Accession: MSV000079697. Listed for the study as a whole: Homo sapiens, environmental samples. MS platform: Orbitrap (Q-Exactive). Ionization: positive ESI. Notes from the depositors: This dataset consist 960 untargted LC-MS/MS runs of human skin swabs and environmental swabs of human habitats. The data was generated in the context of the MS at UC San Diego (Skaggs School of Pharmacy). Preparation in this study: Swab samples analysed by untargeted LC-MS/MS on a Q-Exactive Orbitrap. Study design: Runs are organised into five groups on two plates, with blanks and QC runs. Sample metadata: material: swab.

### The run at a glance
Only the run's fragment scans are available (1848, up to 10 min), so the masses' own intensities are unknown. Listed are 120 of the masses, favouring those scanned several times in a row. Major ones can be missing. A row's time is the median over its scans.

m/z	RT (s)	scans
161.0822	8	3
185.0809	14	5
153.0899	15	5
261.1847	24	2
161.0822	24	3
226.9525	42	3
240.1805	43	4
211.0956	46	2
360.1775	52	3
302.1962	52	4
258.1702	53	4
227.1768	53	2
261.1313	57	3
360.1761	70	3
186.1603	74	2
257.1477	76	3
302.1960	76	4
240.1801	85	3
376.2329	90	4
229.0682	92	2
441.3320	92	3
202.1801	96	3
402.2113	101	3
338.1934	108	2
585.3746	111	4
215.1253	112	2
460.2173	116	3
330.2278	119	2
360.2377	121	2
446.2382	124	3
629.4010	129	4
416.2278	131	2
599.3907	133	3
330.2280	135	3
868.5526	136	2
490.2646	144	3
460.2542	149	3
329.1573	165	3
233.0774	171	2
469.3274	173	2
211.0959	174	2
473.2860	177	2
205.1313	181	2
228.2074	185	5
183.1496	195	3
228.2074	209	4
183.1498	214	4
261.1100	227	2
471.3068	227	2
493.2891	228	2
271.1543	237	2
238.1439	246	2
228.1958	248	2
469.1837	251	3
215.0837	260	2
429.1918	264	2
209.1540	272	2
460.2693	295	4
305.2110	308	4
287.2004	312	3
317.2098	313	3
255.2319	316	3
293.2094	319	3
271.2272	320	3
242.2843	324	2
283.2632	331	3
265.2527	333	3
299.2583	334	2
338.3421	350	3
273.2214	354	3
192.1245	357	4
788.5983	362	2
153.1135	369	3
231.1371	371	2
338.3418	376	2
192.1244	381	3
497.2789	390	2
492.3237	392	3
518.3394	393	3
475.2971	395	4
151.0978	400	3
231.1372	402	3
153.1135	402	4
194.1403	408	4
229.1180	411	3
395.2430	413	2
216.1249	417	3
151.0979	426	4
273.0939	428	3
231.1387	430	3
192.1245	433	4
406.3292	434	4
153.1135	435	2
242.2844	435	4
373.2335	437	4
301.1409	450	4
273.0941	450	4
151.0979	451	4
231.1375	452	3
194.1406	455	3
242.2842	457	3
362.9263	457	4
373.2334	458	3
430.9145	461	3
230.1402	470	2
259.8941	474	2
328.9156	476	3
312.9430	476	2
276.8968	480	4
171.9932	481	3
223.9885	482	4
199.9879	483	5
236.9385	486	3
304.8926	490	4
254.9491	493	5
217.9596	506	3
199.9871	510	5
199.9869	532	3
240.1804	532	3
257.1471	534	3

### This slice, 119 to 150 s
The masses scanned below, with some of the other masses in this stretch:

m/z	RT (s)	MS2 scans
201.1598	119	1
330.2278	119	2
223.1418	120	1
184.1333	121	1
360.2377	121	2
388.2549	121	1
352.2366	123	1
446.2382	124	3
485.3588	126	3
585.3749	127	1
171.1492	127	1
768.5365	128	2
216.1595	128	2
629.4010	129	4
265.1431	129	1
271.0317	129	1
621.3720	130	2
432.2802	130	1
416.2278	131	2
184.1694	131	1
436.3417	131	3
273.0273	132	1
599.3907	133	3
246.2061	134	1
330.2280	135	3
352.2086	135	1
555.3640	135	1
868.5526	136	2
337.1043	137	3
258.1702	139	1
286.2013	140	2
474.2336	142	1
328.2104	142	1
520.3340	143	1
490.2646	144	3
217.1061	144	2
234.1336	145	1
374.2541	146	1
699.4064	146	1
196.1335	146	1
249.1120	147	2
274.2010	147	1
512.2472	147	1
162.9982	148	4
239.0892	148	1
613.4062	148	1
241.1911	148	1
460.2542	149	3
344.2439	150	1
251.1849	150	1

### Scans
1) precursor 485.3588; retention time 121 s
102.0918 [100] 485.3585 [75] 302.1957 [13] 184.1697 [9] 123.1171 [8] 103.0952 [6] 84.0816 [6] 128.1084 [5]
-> [M+H]+ of C26H48N2O6, probably CC1(C)CC(OC(=O)CCC(=O)OC2CC(C)(C)N(CCO)C(C)(C)C2)CC(C)(C)N1CCO. (p = 0.72). Likely class: Piperidines.
Candidates for C26H48N2O6 [M+H]+, with the chance of each: CC1(C)CC(OC(=O)CCC(=O)OC2CC(C)(C)N(CCO)C(C)(C)C2)CC(C)(C)N1CCO, p=0.72 | CCON1C(C)(C)CC(OC(=O)CCC(=O)OC2CC(C)(C)N(OCC)C(C)(C)C2)CC1(C)C, p=0.04 | something else, p=0.24
Fragment ions: 84.0816 C5H10N+ tetrahydropyridinium (piperidine type) | 102.0918 C5H12NO+ | 123.1171 C9H15+ | 128.1084 C7H14NO+ | 184.1697 C11H22NO+ (piece *C1CC(C)(C)N(CCO)C(C)(C)C1) | 302.1957 C15H28NO5+ (piece *OC(=O)CCC(=O)OC1CC(C)(C)N(CCO)C(C)(C)C1) | 485.3585 C26H49N2O6+ (precursor)

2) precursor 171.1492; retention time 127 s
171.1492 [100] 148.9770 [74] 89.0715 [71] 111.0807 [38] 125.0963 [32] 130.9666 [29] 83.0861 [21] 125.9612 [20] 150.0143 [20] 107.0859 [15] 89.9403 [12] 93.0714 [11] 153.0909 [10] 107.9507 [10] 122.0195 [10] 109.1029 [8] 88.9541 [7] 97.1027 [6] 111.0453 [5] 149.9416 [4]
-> Ion formula probably C9H19N2O+.

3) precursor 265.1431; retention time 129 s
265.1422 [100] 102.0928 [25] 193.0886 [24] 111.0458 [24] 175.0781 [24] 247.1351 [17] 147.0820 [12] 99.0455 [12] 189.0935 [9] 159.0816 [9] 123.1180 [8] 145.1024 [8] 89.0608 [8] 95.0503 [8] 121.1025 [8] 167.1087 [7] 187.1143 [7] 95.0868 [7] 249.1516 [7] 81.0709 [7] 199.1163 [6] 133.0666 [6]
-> Low-mass fragments fit 145.1024 C11H13+, 123.1180 C9H15+, 89.0608 C4H9O2+, 81.0709 C6H9+.

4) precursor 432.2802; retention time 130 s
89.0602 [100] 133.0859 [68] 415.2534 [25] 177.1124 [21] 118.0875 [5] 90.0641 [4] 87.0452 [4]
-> [M+NH4]+ of C18H38O10, probably Nonaethylene glycol, OCCOCCOCCOCCOCCOCCOCCOCCOCCO. (p = 0.87). Likely class: Organooxygen compounds.
Candidates for C18H38O10 [M+NH4]+, with the chance of each: Nonaethylene glycol, OCCOCCOCCOCCOCCOCCOCCOCCOCCO, p=0.87 | something else, p=0.13
Fragment ions: 87.0452 C4H7O2+ | 89.0602 C4H9O2+ (piece *CCOCCO) | 133.0859 C6H13O3+ (piece *CCOCCOCCO) | 177.1124 C8H17O4+ (piece *CCOCCOCCOCCO) | 415.2534 C18H39O10+

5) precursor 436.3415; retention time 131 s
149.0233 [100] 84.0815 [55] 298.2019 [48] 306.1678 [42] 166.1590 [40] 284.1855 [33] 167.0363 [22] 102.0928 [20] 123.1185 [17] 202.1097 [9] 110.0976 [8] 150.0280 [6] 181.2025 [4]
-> Ion formula probably C26H46NO4+. This scan alone may not settle the call. (p = 0.83).
Fragment ions: 149.0233 C8H5O3+ | 166.1590 C11H20N+ | 284.1855 C15H26NO4+ | 298.2019 C16H28NO4+

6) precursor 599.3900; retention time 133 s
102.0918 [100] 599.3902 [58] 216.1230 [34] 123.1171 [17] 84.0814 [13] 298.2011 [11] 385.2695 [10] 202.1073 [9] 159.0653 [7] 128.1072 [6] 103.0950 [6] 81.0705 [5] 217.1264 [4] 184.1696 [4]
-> Low-mass fragments fit 123.1171 C9H15+, 102.0918 C5H12NO+, 84.0814 C5H10N+. Tentative formulas, best first: C31H55N2O9+ 0.37.

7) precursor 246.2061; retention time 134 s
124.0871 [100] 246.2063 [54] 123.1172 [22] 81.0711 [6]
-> No annotation.

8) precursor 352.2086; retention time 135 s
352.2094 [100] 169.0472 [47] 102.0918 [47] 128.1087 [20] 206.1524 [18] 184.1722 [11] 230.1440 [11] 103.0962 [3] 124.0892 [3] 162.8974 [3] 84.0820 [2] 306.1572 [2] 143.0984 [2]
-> C17H31NNaO5+; most likely C17H31NO5 as [M+Na]+. No structure assigned. (p = 0.83). Likely class: Fatty Acyls. This ion alone may not settle the call.
Fragment ions: 84.0820 C5H10N+ | 102.0918 C5H12NO+ | 169.0472 C6H10NaO4+ | 206.1524 C11H21NNaO+ | 352.2094 C17H31NNaO5+ (precursor)

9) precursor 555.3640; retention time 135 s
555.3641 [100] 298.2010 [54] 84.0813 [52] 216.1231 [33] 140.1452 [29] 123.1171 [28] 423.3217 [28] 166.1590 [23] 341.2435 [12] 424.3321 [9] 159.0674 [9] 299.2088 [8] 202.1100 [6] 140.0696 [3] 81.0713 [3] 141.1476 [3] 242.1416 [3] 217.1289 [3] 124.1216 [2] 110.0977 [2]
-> C29H51N2O8+; most likely C29H50N2O8 as [M+H]+. No structure assigned. (p = 0.88).
Fragment ions: 84.0813 C5H10N+ | 110.0977 C7H12N+ | 123.1171 C9H15+ | 166.1590 C11H20N+ | 202.1100 C12H14N2O+• | 216.1231 C10H18NO4+ | 298.2010 C16H28NO4+ | 341.2435 C18H33N2O4+ | 423.3217 C24H43N2O4+ | 424.3321 C24H44N2O4+• | 555.3641 C29H51N2O8+ (precursor)

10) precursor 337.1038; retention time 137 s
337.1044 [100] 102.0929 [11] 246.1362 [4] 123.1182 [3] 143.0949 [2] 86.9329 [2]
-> Ion formula probably C18H18NaO5+. This ion alone may not settle the call.

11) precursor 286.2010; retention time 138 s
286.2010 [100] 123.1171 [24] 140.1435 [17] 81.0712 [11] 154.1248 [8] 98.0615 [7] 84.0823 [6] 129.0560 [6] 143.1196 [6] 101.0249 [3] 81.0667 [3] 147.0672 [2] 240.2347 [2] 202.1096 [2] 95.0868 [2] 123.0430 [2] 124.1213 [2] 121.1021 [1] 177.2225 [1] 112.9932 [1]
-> Ion formula C15H28NO4+; adduct and structure open. This scan alone may not settle the call. (p = 0.97).
Fragment ions: 95.0868 C7H11+ | 121.1021 C9H13+ | 123.1171 C9H15+ | 129.0560 C6H9O3+ | 140.1435 C9H18N+ | 286.2010 C15H28NO4+ (precursor)

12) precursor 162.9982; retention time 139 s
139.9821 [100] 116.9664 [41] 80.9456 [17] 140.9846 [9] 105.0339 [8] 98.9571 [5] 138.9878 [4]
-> Likely inorganic or metal-containing ion. (p = 0.80)

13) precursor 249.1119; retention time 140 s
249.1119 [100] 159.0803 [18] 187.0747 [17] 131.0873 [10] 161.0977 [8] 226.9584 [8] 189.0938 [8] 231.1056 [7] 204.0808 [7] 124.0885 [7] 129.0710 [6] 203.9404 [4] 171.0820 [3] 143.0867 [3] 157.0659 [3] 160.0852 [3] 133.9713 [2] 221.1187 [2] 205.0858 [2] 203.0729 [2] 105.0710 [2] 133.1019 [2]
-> Ion formula probably C14H17O4+. This scan alone may not settle the call.

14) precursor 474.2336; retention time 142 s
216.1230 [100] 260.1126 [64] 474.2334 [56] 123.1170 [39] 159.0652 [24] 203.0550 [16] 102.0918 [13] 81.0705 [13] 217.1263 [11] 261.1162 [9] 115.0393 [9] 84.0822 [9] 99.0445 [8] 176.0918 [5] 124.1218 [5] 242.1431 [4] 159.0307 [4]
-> Ion formula probably C22H36NO10+. (p = 0.70).
Fragment ions: 81.0705 C6H9+ | 99.0445 C5H7O2+ | 102.0918 C5H12NO+ | 115.0393 C5H7O3+ | 123.1170 C9H15+ | 159.0652 C7H11O4+ | 176.0918 C7H14NO4+ | 203.0550 C8H11O6+ | 216.1230 C10H18NO4+ | 260.1126 C11H18NO6+ | 474.2334 C22H36NO10+ (precursor)

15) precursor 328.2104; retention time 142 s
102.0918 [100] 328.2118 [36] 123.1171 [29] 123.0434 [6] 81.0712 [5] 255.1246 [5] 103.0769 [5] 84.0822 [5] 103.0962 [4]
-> Low-mass fragments fit 123.1171 C9H15+, 102.0918 C5H12NO+. Tentative formulas, best first: C17H30NO5+ 0.20.

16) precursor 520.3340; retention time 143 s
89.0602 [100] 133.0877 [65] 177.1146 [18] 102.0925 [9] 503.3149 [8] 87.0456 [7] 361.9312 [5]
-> Ion formula C22H50NO12+; adduct and structure open. (p = 0.92). Likely class: Organooxygen compounds. This scan alone may not settle the call.
Fragment ions: 89.0602 C4H9O2+ | 177.1146 C11H15NO+•

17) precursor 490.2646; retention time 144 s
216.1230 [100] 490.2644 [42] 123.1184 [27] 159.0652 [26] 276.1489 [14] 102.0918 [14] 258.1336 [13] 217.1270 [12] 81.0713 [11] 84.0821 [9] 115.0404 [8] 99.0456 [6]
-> Ion formula probably C23H40NO10+. This scan alone may not settle the call. (p = 0.80).
Fragment ions: 102.0918 C5H12NO+ | 159.0652 C7H11O4+ | 216.1230 C10H18NO4+ | 258.1336 C12H20NO5+ | 490.2644 C23H40NO10+ (precursor)

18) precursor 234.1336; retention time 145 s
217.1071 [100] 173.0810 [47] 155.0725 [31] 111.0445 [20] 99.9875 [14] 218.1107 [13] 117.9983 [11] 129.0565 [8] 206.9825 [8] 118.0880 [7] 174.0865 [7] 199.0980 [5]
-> Ion formula probably C10H20NO5+. This scan alone may not settle the call. (p = 0.89).
Fragment ions: 111.0445 C6H7O2+ | 173.0810 C8H13O4+ | 199.0980 C10H15O4+ | 217.1071 C10H17O5+

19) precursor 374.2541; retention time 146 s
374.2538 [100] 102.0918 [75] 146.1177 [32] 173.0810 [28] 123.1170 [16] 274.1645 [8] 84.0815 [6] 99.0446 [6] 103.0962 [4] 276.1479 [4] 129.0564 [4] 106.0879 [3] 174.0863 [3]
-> C19H36NO6+; most likely C19H35NO6 as [M+H]+. No structure assigned. (p = 0.84).
Candidates for C19H35NO6 [M+H]+, with the chance of each: CCOC(=O)CCC(=O)OCCOCCN1C(C)(C)CC(O)CC1(C)C (in silico), p=0.09 | CCOC(=O)CCC(=O)OC(C)C1C(O)CC(C)(C)N(CCO)C1(C)C, p=0.04 | something else, p=0.87
Fragment ions: 84.0815 C5H10N+ | 99.0446 C5H7O2+ | 102.0918 C5H12NO+ | 123.1170 C9H15+ | 146.1177 C7H16NO2+ | 173.0810 C8H13O4+ | 274.1645 C13H24NO5+ | 374.2538 C19H36NO6+ (precursor)

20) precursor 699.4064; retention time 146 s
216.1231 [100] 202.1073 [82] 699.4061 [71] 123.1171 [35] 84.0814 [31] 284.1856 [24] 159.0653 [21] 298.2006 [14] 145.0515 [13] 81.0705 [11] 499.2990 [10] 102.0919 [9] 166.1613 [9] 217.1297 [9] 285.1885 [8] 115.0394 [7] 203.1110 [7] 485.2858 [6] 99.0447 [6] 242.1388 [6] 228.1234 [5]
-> Low-mass fragments fit 145.0515 C7H5N4+, 123.1171 C9H15+, 115.0394 C5H7O3+, 102.0919 C5H12NO+, 99.0447 C5H7O2+, 84.0814 C5H10N+, 81.0705 C6H9+.

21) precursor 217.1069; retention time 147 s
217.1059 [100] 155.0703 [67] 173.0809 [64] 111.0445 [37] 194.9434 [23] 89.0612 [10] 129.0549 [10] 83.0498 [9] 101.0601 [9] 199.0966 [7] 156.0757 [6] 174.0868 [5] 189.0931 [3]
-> Tentative formulas, best first: C10H17O5+ 0.92. If right, neutral C10H16O5, [M+H]+. If C10H17O5+: fragments: 199.0966 C10H15O4+, 173.0809 C8H13O4+, 155.0703 C8H11O3+, 129.0549 C6H9O3+, 111.0445 C6H7O2+, 101.0601 C5H9O2+, 83.0498 C5H7O+.

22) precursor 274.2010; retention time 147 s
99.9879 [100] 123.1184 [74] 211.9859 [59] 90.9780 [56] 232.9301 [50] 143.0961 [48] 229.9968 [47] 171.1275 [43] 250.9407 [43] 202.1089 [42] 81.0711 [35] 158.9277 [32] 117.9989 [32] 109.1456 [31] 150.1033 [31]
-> Ion formula probably C14H28NO4+. This scan alone may not settle the call.

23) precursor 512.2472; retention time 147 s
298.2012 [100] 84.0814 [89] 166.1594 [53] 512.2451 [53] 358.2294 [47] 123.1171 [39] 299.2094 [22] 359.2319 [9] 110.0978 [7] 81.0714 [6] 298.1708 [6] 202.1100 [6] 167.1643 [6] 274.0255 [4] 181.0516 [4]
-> Low-mass fragments fit 166.1594 C11H20N+, 123.1171 C9H15+, 84.0814 C5H10N+.

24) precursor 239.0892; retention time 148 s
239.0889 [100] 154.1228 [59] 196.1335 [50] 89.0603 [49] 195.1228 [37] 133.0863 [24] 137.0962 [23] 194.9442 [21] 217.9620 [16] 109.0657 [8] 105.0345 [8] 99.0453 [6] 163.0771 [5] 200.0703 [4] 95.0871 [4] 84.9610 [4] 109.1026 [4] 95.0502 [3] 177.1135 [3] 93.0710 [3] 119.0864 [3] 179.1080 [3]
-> Ion formula probably C10H16NaO5+. This scan alone may not settle the call.

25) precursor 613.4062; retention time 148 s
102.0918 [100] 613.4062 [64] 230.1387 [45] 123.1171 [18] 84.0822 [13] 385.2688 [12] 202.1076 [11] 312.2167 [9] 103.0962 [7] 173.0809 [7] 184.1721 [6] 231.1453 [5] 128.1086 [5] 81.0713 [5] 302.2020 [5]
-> C32H57N2O9+; most likely C32H56N2O9 as [M+H]+. No structure assigned. (p = 0.75). Likely class: Carboxylic acids and derivatives.
Candidates for C32H56N2O9 [M+H]+, with the chance of each: CCOC(=O)CCC(=O)OCCN1C(C)(C)CC(OC(=O)CCC(=O)OC2CC(C)(C)N(CCO)C(C)(C)C2)CC1(C)C (in silico), p=0.16 | something else, p=0.84
Fragment ions: 102.0918 C5H12NO+ | 123.1171 C9H15+ | 173.0809 C8H13O4+ | 202.1076 C9H16NO4+ | 230.1387 C11H20NO4+ | 312.2167 C17H30NO4+ | 613.4062 C32H57N2O9+ (precursor)

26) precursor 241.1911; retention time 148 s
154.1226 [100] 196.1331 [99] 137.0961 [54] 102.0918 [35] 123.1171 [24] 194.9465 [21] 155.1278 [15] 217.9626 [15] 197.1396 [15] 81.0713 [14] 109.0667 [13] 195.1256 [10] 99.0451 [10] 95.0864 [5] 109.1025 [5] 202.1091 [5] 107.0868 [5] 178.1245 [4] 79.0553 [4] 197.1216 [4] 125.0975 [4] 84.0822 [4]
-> Ion formula probably C13H25N2O2+. (p = 0.88).
Fragment ions: 79.0553 C6H7+ | 95.0864 C7H11+ | 99.0451 C5H7O2+ | 102.0918 C5H12NO+ | 107.0868 C8H11+ | 109.1025 C8H13+ | 123.1171 C9H15+ | 125.0975 C8H13O+ | 137.0961 C9H13O+ | 154.1226 C9H16NO+ | 195.1256 C11H17NO2+• | 196.1331 C11H18NO2+

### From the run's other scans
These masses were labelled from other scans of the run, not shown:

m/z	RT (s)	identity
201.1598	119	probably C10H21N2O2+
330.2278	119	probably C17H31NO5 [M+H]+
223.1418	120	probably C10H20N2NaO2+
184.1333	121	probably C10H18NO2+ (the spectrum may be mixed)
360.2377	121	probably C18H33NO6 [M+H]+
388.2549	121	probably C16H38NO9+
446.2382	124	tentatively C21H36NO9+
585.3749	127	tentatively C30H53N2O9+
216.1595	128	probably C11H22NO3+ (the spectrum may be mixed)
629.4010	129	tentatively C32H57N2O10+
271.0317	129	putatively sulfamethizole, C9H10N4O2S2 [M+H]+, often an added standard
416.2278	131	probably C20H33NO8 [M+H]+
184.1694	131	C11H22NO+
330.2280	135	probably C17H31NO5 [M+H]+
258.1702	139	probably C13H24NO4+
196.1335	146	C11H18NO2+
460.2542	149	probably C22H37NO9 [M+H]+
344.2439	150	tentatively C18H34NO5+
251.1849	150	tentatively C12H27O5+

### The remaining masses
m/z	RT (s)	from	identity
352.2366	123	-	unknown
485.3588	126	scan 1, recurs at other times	likely CC1(C)CC(OC(=O)CCC(=O)OC2CC(C)(C)N(CCO)C(C)(C)C2)CC(C)(C)N1CCO, C26H48N2O6 [M+H]+, usually a lab contaminant (perhaps background, or a peak's tail)
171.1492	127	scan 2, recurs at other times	tentatively C9H19N2O+ (perhaps background, or a peak's tail)
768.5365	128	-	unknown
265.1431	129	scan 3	unknown
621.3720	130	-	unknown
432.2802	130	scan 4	likely Nonaethylene glycol, C18H38O10 [M+NH4]+, usually a lab contaminant
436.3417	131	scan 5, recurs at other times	tentatively C26H46NO4+ (perhaps background, or a peak's tail)
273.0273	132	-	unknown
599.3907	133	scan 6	unknown
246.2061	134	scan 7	unknown
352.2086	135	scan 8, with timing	probably [M+Na]+ of the molecule that gives 330.2280 (C17H31NO5)
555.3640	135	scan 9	probably C29H50N2O8 [M+H]+
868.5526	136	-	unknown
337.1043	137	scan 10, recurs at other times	tentatively C18H18NaO5+ (perhaps background, or a peak's tail)
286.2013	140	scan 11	probably C15H28NO4+
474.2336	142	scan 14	tentatively C22H36NO10+
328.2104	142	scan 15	unknown
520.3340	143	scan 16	probably C22H50NO12+
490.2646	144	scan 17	tentatively C23H40NO10+
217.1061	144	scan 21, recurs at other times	unknown (perhaps background, or a peak's tail)
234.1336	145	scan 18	tentatively C10H20NO5+
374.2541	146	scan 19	probably C19H35NO6 [M+H]+
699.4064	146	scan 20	unknown
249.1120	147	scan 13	tentatively C14H17O4+
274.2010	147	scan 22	tentatively C14H28NO4+
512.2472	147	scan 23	unknown
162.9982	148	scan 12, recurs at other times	probably an inorganic or metal-containing ion (perhaps background, or a peak's tail)
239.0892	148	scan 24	tentatively C10H16NaO5+
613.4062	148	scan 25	probably C32H56N2O9 [M+H]+
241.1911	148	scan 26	tentatively C13H25N2O2+

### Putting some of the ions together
- At 135 s, 2 masses probably come from one molecule, C17H31NO5: 330.2280 [M+H]+ and 352.2086 [M+Na]+.